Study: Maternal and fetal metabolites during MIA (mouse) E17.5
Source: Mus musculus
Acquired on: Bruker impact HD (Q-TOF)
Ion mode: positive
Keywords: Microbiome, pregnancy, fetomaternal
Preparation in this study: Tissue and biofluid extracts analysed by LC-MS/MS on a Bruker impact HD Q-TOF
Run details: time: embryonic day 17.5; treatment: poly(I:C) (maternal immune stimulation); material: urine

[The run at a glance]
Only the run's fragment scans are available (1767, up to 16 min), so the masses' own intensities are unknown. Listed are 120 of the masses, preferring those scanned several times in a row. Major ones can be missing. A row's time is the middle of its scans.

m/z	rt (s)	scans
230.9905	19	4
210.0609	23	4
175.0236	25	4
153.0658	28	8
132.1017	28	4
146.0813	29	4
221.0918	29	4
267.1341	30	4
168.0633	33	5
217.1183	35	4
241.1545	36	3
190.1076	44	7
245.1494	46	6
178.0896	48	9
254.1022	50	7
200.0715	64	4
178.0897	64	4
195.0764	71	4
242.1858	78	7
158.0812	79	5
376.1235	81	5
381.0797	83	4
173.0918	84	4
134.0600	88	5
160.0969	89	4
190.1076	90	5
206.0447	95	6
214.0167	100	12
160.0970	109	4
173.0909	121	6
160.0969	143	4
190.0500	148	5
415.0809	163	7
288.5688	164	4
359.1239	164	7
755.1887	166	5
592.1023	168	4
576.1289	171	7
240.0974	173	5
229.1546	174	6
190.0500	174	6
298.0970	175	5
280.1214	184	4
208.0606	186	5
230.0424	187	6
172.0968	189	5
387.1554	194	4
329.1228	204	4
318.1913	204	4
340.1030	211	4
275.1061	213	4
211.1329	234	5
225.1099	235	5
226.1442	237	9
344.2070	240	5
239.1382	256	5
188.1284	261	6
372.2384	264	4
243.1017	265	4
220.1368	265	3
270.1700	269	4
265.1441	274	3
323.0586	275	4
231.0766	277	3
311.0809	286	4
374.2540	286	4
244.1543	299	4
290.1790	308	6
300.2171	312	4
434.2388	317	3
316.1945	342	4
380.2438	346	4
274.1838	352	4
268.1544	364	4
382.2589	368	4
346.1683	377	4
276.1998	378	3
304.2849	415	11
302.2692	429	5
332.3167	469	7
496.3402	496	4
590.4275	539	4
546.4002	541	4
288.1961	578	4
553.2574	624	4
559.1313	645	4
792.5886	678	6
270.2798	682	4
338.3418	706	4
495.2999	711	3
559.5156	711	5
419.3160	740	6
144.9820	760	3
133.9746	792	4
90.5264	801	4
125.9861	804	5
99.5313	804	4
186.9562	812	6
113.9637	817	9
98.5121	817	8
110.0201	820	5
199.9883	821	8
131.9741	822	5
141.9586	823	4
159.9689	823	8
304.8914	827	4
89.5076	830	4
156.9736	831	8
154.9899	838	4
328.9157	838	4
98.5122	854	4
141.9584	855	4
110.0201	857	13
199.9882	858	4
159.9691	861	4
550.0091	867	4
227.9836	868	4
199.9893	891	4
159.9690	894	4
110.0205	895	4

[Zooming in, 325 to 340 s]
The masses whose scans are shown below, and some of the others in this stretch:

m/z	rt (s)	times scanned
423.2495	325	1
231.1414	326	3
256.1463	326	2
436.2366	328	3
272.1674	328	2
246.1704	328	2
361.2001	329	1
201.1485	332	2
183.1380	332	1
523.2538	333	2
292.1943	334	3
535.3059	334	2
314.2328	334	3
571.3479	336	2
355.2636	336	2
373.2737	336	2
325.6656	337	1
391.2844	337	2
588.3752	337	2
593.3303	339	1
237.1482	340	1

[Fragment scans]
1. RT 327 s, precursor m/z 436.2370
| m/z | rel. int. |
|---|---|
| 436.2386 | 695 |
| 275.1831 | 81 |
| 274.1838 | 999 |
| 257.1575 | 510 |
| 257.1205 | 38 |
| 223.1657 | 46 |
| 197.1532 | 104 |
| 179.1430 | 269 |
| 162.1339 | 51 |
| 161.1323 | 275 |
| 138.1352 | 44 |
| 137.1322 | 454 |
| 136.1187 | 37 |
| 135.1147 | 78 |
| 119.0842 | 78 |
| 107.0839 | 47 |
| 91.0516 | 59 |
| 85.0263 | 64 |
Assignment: Precursor loses C6H10O5 to 274.1838. By mass alone: 161.1323 C12H17+, 137.1322 C10H17+.

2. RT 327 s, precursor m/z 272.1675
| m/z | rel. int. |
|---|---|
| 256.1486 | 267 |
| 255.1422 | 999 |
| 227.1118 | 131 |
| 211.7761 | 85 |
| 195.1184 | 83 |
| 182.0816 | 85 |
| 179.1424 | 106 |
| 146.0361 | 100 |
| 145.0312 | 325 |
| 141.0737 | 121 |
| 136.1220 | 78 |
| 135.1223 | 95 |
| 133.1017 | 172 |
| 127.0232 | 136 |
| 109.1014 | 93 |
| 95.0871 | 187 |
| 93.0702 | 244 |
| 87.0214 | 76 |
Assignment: Precursor loses NH3 to 255.1422. Best ion formula, uncertain: C14H26NO2S+.

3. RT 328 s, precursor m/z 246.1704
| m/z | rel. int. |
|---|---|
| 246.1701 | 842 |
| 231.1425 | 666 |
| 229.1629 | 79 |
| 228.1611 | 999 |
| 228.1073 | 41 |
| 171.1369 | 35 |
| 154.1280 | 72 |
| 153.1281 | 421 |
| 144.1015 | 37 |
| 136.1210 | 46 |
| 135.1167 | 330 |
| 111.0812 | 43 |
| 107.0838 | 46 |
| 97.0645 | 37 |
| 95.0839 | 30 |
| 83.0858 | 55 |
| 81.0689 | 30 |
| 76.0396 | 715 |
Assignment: Composition C12H24NO4+; not identified further. Likely class: Carboxylic acids and derivatives.

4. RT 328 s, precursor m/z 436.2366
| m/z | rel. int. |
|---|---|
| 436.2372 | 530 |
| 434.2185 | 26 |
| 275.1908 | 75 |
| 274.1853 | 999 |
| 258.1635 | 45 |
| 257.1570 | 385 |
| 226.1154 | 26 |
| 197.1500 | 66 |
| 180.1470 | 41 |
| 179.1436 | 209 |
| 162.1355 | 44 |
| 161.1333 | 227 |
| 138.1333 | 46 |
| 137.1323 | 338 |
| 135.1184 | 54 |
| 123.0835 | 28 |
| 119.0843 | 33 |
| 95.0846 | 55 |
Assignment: Precursor loses C6H10O5 to 274.1853. By mass alone: 161.1333 C12H17+, 137.1323 C10H17+.

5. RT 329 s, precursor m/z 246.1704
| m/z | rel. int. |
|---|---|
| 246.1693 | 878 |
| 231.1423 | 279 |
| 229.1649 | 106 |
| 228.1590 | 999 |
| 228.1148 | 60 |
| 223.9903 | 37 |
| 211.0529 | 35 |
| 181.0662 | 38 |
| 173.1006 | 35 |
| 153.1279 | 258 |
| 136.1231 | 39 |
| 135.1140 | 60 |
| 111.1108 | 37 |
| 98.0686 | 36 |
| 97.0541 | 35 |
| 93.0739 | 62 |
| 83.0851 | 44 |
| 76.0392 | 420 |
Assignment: Precursor loses H2O to 228.1590. Composition C12H24NO4+; not identified further. A better scan would help confirm this.

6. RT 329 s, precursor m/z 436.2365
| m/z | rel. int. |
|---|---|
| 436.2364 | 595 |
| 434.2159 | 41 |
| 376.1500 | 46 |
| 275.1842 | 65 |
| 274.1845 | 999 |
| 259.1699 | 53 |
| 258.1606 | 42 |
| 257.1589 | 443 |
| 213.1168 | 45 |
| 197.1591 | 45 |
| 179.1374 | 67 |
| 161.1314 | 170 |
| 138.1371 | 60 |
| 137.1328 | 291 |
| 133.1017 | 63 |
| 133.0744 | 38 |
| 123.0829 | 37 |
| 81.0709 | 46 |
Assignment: Precursor loses C6H10O5 to 274.1845. By mass alone: 137.1328 C10H17+, 133.1017 C10H13+.

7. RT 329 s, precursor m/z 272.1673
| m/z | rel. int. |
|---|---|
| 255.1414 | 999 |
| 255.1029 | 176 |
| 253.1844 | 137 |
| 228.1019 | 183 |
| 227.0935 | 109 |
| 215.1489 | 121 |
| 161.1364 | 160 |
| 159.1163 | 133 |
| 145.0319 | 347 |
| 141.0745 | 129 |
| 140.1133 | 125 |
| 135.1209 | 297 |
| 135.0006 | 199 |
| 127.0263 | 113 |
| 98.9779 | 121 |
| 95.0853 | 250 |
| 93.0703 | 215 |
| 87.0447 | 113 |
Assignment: Precursor loses NH3 to 255.1414. Candidate ion formulas, none certain: C14H26NO2S+ 0.76. If right, neutral C14H25NO2S, [M+H]+. Assuming C14H26NO2S+: assigned ions: 255.1414 C14H23O2S+, 145.0319 C6H9O2S+, 95.0853 C7H11+.

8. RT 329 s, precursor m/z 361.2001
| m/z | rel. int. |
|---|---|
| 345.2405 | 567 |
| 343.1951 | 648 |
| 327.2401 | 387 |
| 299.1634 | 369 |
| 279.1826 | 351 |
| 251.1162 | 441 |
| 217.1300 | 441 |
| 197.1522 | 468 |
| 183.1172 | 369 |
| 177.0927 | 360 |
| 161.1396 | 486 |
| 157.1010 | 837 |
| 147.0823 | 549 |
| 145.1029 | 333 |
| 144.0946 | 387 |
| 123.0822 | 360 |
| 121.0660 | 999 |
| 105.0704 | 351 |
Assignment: By mass alone: 161.1396 C6H17N4O+, 157.1010 C12H13+, 121.0660 C8H9O+, 105.0704 C8H9+.

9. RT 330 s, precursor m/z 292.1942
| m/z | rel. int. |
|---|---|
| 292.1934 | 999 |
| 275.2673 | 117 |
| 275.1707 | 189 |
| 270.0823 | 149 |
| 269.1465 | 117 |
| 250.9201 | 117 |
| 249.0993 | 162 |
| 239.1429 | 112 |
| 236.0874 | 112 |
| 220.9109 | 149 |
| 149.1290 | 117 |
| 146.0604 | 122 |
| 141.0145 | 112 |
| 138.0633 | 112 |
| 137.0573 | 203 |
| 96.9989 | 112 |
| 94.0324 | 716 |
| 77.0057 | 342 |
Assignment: Candidate ion formulas, none certain: C14H30NO3S+ 0.12.

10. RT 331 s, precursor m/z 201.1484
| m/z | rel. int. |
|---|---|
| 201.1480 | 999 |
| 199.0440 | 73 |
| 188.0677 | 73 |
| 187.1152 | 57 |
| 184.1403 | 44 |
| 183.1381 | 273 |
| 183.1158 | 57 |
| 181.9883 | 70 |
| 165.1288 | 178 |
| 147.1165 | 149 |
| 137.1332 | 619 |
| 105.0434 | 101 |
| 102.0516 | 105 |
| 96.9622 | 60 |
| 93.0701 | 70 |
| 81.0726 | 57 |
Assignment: Composition C11H21O3+; not identified further.
Possible structures for C11H20O3 [M+H]+ (probability):
5-heptyl-3-hydroxyoxolan-2-one, CCCCCCCC1CC(O)C(=O)O1 (10%)
6-hexyl-3-hydroxyoxan-2-one, CCCCCCC1CCC(O)C(=O)O1 (6%)
6-(hydroxymethyl)-3,3-dimethyl-6-propyloxan-2-one, CCCC1(CO)CCC(C)(C)C(=O)O1 (5%)
none of these (79%)

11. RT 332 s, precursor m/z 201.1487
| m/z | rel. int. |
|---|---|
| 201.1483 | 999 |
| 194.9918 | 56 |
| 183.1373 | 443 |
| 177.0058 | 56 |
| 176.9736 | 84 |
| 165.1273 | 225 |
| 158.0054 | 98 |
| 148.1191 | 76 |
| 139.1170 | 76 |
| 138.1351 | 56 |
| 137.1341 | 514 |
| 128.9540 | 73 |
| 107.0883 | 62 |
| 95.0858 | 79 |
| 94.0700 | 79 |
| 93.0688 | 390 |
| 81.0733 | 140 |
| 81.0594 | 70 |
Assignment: Precursor loses H2O to 183.1373, 2 H2O to 165.1273. Composition C11H21O3+; not identified further.

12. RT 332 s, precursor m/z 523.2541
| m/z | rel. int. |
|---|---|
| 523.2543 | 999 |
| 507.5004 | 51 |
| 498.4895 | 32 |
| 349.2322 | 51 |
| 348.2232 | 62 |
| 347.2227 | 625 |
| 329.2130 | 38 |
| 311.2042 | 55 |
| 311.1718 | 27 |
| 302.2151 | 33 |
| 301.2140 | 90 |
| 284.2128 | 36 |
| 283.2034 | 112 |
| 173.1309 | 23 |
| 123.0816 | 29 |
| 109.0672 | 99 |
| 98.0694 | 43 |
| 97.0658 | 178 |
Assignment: Precursor loses C6H8O6 to 347.2227. Assigned ions: 347.2227 C21H31O4+, 97.0658 C6H9O+. Best ion formula, uncertain: C27H39O10+.
Possible structures for C27H38O10 [M+H]+ (probability):
CC12CCC(=O)C=C1CCC1C2CCC2(C)C1CCC2(O)C(=O)COC1OC(C(=O)O)C(O)C(O)C1O (20%)
CC12CCC(O)CC1=CCC1C2C(=O)CC2(C)C(C(=O)COC3OC(C(=O)O)C(O)C(O)C3O)CCC12 (16%)
CC12CCC3C(CC(=O)C4CC(=O)CCC43C)C1CCC2C(=O)COC1OC(C(=O)O)C(O)C(O)C1O (7%)
none of these (57%)

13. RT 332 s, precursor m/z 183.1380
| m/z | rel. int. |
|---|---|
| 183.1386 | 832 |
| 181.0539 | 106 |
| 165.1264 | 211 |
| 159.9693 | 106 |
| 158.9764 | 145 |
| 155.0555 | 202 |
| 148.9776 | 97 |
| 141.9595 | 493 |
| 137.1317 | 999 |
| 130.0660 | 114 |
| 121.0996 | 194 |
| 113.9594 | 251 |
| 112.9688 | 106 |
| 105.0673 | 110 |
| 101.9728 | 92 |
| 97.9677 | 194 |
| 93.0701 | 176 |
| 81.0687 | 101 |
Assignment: Precursor loses H2O to 165.1264, CH2O2 to 137.1317. Likely formula C11H18O2 ([M+H]+, ion C11H19O2+).

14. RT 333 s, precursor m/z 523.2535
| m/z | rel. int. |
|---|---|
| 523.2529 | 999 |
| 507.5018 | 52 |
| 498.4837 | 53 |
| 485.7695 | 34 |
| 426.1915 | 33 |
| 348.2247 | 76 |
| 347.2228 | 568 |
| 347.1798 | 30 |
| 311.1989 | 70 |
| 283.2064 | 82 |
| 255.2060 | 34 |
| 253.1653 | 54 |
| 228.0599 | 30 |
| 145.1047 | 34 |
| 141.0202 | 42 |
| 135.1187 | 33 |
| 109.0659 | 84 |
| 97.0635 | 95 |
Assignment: Precursor loses C6H8O6 to 347.2228. By mass alone: 109.0659 C7H9O+.

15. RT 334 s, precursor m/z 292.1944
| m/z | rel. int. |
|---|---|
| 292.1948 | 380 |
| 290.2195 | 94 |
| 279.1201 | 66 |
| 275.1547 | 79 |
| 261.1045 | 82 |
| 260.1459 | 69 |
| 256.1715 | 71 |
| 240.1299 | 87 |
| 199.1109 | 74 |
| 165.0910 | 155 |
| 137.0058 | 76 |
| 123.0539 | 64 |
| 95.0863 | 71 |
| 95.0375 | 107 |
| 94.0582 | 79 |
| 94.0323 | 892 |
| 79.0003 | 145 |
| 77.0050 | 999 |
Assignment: Candidate ion formulas, none certain: C14H30NO3S+ 0.40.

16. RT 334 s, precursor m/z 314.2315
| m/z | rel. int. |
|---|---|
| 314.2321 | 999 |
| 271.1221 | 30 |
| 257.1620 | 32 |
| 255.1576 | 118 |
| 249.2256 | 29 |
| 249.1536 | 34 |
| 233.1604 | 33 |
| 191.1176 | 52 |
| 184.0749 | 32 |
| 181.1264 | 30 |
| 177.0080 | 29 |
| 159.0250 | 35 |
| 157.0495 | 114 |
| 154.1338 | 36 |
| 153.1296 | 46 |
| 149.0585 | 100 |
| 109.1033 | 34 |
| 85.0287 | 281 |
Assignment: Precursor loses C3H9N to 255.1576. Best ion formula, uncertain: C17H32NO4+. A better scan would help confirm this.

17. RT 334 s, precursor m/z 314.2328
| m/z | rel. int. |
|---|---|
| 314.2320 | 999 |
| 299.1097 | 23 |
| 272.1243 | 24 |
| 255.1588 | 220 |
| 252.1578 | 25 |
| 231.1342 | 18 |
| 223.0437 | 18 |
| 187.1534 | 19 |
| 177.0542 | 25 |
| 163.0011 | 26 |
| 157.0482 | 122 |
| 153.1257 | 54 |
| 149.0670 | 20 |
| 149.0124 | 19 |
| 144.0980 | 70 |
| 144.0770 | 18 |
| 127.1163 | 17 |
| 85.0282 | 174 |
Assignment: Precursor loses C3H9N to 255.1588. Best ion formula, uncertain: C17H32NO4+. Likely class: Fatty Acyls.

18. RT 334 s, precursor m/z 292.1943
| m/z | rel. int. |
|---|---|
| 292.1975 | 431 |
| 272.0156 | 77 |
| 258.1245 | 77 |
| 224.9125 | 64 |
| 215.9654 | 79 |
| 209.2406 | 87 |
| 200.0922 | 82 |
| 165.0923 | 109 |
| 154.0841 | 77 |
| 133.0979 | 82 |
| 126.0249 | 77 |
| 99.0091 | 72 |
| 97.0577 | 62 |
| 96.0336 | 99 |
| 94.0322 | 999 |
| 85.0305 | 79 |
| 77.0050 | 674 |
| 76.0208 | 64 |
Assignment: Candidate ion formulas, none certain: C14H30NO3S+ 0.11.

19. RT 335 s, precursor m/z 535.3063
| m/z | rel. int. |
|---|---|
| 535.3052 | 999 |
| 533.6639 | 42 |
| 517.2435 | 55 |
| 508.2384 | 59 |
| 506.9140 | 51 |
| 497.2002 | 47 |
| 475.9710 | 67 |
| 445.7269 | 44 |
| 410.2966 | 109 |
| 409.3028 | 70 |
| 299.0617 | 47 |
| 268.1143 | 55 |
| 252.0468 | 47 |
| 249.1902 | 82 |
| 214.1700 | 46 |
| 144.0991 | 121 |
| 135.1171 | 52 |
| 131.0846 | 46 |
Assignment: By mass alone: 135.1171 C10H15+.

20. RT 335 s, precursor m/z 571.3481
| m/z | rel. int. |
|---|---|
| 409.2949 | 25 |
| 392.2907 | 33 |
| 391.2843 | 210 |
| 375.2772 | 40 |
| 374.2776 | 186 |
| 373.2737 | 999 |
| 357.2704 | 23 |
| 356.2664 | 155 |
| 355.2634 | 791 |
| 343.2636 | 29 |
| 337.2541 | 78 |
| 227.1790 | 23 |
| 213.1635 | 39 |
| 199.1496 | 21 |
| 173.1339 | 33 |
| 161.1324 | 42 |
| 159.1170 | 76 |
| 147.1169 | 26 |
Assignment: Precursor loses C6H12O6 to 391.2843. Tentatively CC(CCC(=O)O)C1CCC2C3C(O)CC4CC(OC5OC(CO)C(O)C(O)C5O)CCC4(C)C3CC(O)C12C or a related isomer (C30H50O10, [M+H]+). Likely class: Steroids and steroid derivatives.
Possible structures for C30H50O10 [M+H]+ (probability):
CC(CCC(=O)O)C1CCC2C3C(O)CC4CC(OC5OC(CO)C(O)C(O)C5O)CCC4(C)C3CC(O)C12C (42%)
CC(CCC(=O)O)C1CCC2C3C(O)C(O)C4CC(OC5OC(CO)C(O)C(O)C5O)CCC4(C)C3CCC12C (5%)
CC(CCC(=O)O)C1CCC2C3C(O)CC4CC(O)CCC4(C)C3CC(OC3OC(CO)C(O)C(O)C3O)C12C (in silico) (3%)
none of these (50%)

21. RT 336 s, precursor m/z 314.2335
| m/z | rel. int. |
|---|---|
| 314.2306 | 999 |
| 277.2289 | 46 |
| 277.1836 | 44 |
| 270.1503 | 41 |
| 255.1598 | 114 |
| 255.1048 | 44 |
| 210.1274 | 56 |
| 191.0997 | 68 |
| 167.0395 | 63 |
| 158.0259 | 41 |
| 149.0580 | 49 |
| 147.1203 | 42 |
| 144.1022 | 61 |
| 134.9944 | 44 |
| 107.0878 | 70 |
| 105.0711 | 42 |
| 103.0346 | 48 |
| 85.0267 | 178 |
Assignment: Precursor loses C3H9N to 255.1598. Best ion formula, uncertain: C17H32NO4+.

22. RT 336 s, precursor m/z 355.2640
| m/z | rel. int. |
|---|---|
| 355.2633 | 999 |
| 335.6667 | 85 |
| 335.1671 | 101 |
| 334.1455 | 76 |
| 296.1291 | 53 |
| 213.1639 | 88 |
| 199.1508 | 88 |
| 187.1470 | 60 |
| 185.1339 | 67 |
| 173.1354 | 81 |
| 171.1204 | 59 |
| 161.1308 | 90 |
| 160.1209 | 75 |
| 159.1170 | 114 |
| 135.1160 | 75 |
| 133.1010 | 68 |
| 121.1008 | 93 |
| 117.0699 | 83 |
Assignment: Composition C24H35O2+; not identified further. Possibly formed in the source.

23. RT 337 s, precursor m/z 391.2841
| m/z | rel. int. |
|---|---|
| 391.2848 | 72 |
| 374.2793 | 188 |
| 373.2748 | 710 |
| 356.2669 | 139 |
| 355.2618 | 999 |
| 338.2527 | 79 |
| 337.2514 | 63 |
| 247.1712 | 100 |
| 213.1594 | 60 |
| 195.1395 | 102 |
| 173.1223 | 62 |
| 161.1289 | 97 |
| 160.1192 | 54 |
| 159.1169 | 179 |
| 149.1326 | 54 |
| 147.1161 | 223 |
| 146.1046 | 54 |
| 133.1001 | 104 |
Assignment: Composition C24H39O4+; not identified further. Likely class: Steroids and steroid derivatives. Possibly formed in the source.

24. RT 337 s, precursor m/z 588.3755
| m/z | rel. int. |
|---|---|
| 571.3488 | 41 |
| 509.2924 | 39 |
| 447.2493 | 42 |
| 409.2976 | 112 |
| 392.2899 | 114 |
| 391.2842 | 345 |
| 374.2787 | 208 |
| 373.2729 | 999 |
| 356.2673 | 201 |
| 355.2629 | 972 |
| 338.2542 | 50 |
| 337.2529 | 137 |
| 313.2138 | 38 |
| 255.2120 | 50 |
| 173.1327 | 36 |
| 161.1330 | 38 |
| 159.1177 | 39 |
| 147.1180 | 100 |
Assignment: Comes out with scan 20, and together they fit one molecule, C30H50O10, as [M+H]+ there and [M+NH4]+ here. The ion is then C30H54NO10+.

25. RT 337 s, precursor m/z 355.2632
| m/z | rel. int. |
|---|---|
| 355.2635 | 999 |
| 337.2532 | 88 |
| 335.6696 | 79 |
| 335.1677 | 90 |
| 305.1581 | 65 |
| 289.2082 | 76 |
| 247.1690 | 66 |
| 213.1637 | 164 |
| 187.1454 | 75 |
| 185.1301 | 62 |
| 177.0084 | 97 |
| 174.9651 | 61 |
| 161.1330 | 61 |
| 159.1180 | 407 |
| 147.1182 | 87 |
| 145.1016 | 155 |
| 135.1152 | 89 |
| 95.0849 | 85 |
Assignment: Precursor loses H2O to 337.2532. Assigned product ions: 213.1637 C16H21+, 159.1180 C12H15+. Best ion formula, uncertain: C24H35O2+. Possibly formed in the source.

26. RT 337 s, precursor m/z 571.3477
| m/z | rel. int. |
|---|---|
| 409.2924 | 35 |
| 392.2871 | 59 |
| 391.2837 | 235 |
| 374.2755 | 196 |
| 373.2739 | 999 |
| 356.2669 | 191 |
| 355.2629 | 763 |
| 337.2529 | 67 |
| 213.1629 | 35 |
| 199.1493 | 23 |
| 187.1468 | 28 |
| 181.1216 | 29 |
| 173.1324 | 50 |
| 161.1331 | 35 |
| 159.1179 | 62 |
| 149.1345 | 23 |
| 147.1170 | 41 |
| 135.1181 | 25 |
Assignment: Likely formula C30H50O10 ([M+H]+, ion C30H51O10+). Likely class: Steroids and steroid derivatives.
Possible structures for C30H50O10 [M+H]+ (probability):
CC(CCC(=O)O)C1CCC2C3C(O)C(OC4OC(CO)C(O)C(O)C4O)C4CC(O)CCC4(C)C3CCC12C (in silico) (9%)
CC(CCC(=O)O)C1CCC2C3C(O)C(O)C4CC(OC5OC(CO)C(O)C(O)C5O)CCC4(C)C3CCC12C (6%)
none of these (85%)

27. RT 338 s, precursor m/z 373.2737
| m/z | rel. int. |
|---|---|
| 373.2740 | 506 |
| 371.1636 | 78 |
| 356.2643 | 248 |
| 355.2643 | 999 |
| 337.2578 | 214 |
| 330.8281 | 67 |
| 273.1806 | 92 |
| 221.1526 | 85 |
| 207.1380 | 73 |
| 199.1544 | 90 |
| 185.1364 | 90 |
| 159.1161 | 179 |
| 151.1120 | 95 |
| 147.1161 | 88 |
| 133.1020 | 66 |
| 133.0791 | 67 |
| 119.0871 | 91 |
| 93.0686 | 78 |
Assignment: Composition C24H37O3+; not identified further. Likely class: Steroids and steroid derivatives. Possibly formed in the source.

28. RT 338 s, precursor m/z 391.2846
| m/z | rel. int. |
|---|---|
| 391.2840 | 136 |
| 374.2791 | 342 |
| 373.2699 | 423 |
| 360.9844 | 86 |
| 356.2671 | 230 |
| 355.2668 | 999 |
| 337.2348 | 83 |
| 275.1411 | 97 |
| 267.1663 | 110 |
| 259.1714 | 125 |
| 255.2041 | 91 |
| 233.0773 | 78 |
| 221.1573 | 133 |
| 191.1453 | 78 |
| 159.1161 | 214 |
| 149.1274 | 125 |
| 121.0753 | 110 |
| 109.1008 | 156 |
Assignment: Composition C24H39O4+; not identified further. A better scan would help confirm this.

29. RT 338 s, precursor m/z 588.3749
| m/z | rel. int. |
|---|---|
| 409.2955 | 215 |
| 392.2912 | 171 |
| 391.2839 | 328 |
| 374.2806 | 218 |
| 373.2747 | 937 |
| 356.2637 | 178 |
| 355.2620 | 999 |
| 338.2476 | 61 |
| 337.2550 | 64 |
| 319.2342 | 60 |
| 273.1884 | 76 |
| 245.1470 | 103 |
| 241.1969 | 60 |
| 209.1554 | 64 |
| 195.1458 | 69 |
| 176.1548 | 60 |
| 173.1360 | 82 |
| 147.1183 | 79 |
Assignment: Appears at about the same time as scan 20, and together they fit one molecule, C30H50O10, as [M+H]+ there and [M+NH4]+ here. The ion is then C30H54NO10+.

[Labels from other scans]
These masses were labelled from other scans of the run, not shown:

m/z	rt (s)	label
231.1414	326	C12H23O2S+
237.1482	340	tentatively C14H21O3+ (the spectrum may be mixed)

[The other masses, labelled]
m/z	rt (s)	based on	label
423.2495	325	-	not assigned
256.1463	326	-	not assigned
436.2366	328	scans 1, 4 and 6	not assigned
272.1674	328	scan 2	tentatively C14H26NO2S+
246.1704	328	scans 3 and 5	C12H24NO4+
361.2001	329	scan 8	not assigned
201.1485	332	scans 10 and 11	C11H21O3+
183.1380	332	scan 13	probably C11H18O2 [M+H]+
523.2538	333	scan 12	tentatively C27H39O10+
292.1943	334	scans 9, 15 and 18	not assigned
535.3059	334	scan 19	not assigned
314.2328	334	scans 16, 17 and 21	tentatively C17H32NO4+
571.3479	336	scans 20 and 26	tentatively CC(CCC(=O)O)C1CCC2C3C(O)CC4CC(OC5OC(CO)C(O)C(O)C5O)CCC4(C)C3CC(O)C12C or an isomer, C30H50O10 [M+H]+
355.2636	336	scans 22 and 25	probably C24H35O2+
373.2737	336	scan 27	C24H37O3+
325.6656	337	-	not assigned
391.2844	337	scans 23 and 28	C24H39O4+
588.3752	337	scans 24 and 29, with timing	probably [M+NH4]+ of the molecule that gives 571.3479 (C30H50O10)
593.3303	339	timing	probably [M+Na]+ of the molecule that gives 571.3479 (C30H50O10)

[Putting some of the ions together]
- At 336 s, 3 masses probably come from one molecule, tentatively CC(CCC(=O)O)C1CCC2C3C(O)CC4CC(OC5OC(CO)C(O)C(O)C5O)CCC4(C)C3CC(O)C12C or an isomer (C30H50O10): 571.3479 [M+H]+, 593.3303 [M+Na]+ and 588.3752 [M+NH4]+.